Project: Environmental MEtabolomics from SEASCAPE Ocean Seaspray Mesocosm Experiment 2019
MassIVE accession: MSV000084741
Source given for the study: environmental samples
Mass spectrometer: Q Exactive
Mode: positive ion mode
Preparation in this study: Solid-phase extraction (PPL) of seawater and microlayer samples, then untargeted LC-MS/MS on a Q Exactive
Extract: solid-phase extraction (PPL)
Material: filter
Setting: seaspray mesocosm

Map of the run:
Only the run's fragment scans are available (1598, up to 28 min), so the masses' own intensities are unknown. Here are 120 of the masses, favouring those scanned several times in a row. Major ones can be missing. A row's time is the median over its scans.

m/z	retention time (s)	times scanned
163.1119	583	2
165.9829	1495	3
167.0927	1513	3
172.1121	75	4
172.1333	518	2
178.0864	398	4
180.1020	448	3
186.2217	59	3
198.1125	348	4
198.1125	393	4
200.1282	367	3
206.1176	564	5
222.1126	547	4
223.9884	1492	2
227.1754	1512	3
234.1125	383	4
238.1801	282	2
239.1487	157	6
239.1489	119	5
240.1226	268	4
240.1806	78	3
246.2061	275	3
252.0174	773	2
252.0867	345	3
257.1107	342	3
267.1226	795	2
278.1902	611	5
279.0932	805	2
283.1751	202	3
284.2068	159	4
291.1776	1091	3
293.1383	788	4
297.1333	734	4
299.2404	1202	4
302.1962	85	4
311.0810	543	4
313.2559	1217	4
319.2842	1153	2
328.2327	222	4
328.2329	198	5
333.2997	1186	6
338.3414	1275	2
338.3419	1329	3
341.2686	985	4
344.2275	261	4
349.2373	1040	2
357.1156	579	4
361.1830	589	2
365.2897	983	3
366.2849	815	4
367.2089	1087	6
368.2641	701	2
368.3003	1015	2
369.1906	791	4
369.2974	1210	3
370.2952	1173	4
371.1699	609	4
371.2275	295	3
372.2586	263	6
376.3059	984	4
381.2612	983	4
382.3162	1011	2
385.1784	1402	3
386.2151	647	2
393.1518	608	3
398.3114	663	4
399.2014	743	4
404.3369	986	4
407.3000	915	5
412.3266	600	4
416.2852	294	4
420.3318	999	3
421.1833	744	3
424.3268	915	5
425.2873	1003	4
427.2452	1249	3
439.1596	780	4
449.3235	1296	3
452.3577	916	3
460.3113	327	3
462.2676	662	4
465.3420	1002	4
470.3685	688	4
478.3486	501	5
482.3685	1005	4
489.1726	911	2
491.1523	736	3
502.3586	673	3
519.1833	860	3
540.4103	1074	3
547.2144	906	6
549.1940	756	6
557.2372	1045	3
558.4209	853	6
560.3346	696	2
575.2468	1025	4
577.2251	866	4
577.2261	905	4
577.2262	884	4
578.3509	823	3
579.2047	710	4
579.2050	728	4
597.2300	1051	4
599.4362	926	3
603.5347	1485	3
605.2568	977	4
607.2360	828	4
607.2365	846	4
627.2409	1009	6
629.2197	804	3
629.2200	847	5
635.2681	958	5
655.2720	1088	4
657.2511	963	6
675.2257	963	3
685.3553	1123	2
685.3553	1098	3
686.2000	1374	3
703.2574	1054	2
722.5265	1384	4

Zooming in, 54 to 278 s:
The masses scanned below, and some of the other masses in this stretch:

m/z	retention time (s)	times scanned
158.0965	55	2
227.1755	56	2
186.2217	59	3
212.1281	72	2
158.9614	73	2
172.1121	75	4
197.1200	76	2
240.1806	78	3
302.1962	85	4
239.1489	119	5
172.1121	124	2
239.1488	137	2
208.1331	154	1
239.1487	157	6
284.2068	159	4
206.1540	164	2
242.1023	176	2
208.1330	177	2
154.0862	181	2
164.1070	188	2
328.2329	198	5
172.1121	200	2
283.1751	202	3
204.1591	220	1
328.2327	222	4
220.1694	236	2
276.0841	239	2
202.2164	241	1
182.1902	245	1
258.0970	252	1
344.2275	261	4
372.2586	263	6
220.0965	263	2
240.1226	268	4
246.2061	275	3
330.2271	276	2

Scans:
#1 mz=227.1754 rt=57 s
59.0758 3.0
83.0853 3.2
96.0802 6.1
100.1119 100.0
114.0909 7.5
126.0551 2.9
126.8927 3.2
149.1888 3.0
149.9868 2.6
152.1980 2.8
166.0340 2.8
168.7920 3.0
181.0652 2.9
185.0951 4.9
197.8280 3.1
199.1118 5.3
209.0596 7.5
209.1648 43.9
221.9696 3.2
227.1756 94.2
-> Likely formula C12H22N2O2 ([M+H]+, ion C12H23N2O2+). (p = 0.80).
Ranked candidates for C12H22N2O2 [M+H]+:
- 1,8-diazacyclotetradecane-2,7-dione, O=C1CCCCC(=O)NCCCCCCN1 (0.43)
- other (0.57)
Annotated peaks:
- 227.1756: C12H23N2O2+ precursor
- 209.1648: C12H21N2O+
- 114.0909: C6H12NO+
- 100.1119: C6H14N+
- 96.0802: C6H10N+

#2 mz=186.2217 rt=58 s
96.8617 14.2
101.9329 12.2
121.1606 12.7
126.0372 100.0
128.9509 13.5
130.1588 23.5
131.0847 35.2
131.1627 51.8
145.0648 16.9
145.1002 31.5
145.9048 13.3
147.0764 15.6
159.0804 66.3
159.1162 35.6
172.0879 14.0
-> Tentative composition C12H28N+. Some main peaks are unassigned, so the spectrum may be mixed.

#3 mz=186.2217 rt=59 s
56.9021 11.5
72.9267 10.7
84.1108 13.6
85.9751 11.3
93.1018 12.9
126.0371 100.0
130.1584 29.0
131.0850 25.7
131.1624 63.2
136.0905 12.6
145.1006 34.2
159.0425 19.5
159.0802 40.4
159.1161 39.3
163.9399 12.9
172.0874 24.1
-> Tentative composition C12H28N+. Some main peaks are unassigned, so the spectrum may be mixed.

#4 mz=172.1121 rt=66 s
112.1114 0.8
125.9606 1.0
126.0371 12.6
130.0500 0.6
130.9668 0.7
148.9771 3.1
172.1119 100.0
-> Tentative composition C12H14N+. A better scan would help confirm this.

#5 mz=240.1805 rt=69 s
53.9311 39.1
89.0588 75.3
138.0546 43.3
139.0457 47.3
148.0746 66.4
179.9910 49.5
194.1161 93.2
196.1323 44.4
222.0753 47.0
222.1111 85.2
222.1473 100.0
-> Tentative composition C10H26NO5+. A better scan would help confirm this.

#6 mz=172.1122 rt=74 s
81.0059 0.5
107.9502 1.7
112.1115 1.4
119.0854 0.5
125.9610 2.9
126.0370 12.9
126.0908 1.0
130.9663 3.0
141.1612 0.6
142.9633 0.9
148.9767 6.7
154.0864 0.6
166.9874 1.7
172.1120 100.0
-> Tentative composition C12H14N+. A better scan would help confirm this.

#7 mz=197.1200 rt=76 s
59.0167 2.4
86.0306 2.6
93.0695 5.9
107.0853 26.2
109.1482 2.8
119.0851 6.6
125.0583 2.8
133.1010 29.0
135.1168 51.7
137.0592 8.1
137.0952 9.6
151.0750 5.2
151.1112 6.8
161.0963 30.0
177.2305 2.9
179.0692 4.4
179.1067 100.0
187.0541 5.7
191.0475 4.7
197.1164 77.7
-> Likely formula C11H16O3 ([M+H]+, ion C11H17O3+). (p = 0.84).
Ranked candidates for C11H16O3 [M+H]+:
- Loliolide, CC1(C)CC(O)CC2(C)OC(=O)C=C12 (0.29)
- other (0.71)
Annotated peaks:
- 197.1164: C11H17O3+ precursor
- 179.1067: C11H15O2+
- 161.0963: C11H13O+
- 151.1112: C10H15O+
- 151.0750: C9H11O2+
- 137.0952: C9H13O+
- 137.0592: C8H9O2+
- 135.1168: C10H15+
- 133.1010: C10H13+
- 119.0851: C9H11+
- 107.0853: C8H11+
- 93.0695: C7H9+

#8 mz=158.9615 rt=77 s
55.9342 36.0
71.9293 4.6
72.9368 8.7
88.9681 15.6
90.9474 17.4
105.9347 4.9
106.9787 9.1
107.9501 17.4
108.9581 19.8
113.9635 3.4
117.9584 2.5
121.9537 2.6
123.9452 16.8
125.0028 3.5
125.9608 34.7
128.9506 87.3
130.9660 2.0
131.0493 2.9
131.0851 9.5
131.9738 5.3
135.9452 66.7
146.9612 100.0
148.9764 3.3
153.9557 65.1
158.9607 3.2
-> Likely salt cluster ion. (p = 0.80)

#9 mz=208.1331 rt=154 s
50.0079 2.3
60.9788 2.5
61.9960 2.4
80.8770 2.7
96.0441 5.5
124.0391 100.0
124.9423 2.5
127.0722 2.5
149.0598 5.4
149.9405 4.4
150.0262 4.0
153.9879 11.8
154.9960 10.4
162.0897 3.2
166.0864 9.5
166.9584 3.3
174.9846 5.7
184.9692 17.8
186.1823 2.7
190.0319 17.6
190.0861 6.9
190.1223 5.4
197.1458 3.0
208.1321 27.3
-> Tentative composition C12H18NO2+. This spectrum alone may not be enough to confirm it. (p = 0.79).
Annotated peaks:
- 208.1321: C12H18NO2+ precursor
- 190.1223: C12H16NO+
- 166.0864: C9H12NO2+
- 149.0598: C9H9O2+
- 124.0391: C6H6NO2+
- 96.0441: C5H6NO+

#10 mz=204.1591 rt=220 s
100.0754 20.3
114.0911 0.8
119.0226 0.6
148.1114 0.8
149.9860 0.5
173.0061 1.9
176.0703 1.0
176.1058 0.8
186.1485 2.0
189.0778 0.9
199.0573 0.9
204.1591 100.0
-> Likely formula C10H21NO3 ([M+H]+, ion C10H22NO3+). (p = 0.72).
Annotated peaks:
- 204.1591: C10H22NO3+ precursor
- 186.1485: C10H20NO2+
- 100.0754: C5H10NO+

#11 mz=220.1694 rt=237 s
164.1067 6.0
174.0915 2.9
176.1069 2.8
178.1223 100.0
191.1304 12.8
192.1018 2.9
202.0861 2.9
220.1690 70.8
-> Likely formula C14H21NO ([M+H]+, ion C14H22NO+). (p = 0.78).
Annotated peaks:
- 220.1690: C14H22NO+ precursor
- 191.1304: C12H17NO+•
- 178.1223: C11H16NO+
- 164.1067: C10H14NO+

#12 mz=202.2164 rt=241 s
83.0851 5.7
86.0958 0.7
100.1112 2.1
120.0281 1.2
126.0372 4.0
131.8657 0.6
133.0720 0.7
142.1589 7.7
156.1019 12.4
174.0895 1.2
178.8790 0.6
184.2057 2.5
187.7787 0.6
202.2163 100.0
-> Likely formula C12H27NO ([M+H]+, ion C12H28NO+). (p = 0.86).
Annotated peaks:
- 202.2163: C12H28NO+ precursor
- 184.2057: C12H26N+
- 142.1589: C9H20N+
- 100.1112: C6H14N+
- 86.0958: C5H12N+
- 83.0851: C6H11+

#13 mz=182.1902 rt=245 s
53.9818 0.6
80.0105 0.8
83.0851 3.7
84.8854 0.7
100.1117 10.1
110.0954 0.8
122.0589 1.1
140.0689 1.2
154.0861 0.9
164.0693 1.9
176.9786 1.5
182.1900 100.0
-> Ion formula C12H24N+; adduct and structure open. A better scan would help confirm this. (p = 0.98).
Annotated peaks:
- 182.1900: C12H24N+ precursor
- 110.0954: C7H12N+
- 100.1117: C6H14N+
- 83.0851: C6H11+

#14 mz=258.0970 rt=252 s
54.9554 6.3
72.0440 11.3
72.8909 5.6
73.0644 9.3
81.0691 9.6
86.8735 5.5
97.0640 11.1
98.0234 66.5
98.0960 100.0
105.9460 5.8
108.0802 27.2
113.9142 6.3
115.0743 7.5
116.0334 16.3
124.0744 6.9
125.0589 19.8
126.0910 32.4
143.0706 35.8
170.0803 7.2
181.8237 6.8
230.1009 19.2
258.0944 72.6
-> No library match. Candidate ion formulas, none certain: C11H16NO6+, score 0.78. Top candidate: [M+H]+ of C11H15NO6. Assuming C11H16NO6+: peaks explained: 170.0803 C8H12NO3+, 143.0706 C7H11O3+, 126.0910 C7H12NO+, 125.0589 C7H9O2+, 116.0334 C4H6NO3+, 115.0743 C6H11O2+, 108.0802 C7H10N+, 98.0960 C6H12N+, 98.0234 C4H4NO2+, 97.0640 C6H9O+, 81.0691 C6H9+, 73.0644 C4H9O+, 72.0440 C3H6NO+. Precursor loses CO to 230.1009.

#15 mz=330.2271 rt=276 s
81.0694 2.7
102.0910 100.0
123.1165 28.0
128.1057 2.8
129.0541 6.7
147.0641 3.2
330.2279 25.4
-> Likely formula C17H31NO5 ([M+H]+, ion C17H32NO5+). (p = 0.89).
Ranked candidates for C17H31NO5 [M+H]+:
- CCOC(=O)CCC(=O)OC1CC(C)(C)N(CCO)C(C)(C)C1 (in silico) (0.20)
- CCOC(=O)CCC(=O)OC(C)N1C(C)(C)CC(O)CC1(C)C (0.03)
- other (0.77)
Annotated peaks:
- 330.2279: C17H32NO5+ precursor
- 129.0541: C6H9O3+
- 123.1165: C9H15+
- 102.0910: C5H12NO+

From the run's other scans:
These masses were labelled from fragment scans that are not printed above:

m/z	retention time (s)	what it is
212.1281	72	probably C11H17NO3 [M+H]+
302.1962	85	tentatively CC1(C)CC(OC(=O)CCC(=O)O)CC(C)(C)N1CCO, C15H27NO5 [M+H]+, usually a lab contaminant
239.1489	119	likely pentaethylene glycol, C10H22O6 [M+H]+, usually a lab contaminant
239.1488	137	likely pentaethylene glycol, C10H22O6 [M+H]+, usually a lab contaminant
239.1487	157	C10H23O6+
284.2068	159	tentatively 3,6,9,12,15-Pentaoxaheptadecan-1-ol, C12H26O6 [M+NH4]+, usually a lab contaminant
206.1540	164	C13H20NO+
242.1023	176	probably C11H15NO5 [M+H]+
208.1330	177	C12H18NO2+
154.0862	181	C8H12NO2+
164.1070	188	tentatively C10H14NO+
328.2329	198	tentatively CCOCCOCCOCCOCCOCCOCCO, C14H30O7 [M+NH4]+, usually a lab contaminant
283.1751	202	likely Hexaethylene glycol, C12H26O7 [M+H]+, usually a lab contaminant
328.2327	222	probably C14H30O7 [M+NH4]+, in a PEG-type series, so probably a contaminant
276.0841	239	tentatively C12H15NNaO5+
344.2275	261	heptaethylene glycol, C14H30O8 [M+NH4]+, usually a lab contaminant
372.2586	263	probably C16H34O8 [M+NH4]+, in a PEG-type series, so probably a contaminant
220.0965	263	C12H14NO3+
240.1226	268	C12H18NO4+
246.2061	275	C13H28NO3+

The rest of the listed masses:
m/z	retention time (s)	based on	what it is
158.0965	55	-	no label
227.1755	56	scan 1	probably C12H22N2O2 [M+H]+
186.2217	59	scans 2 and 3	tentatively C12H28N+ (the spectrum may be mixed)
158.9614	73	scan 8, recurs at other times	probably a salt cluster ion (perhaps background, or a peak's tail)
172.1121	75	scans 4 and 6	tentatively C12H14N+
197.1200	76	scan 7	probably C11H16O3 [M+H]+
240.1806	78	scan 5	tentatively C10H26NO5+
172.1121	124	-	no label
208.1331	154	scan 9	tentatively C12H18NO2+
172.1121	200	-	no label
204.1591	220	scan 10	probably C10H21NO3 [M+H]+
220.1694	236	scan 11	probably C14H21NO [M+H]+
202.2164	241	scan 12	probably C12H27NO [M+H]+
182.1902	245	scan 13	probably C12H24N+
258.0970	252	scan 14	no label
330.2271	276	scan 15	probably C17H31NO5 [M+H]+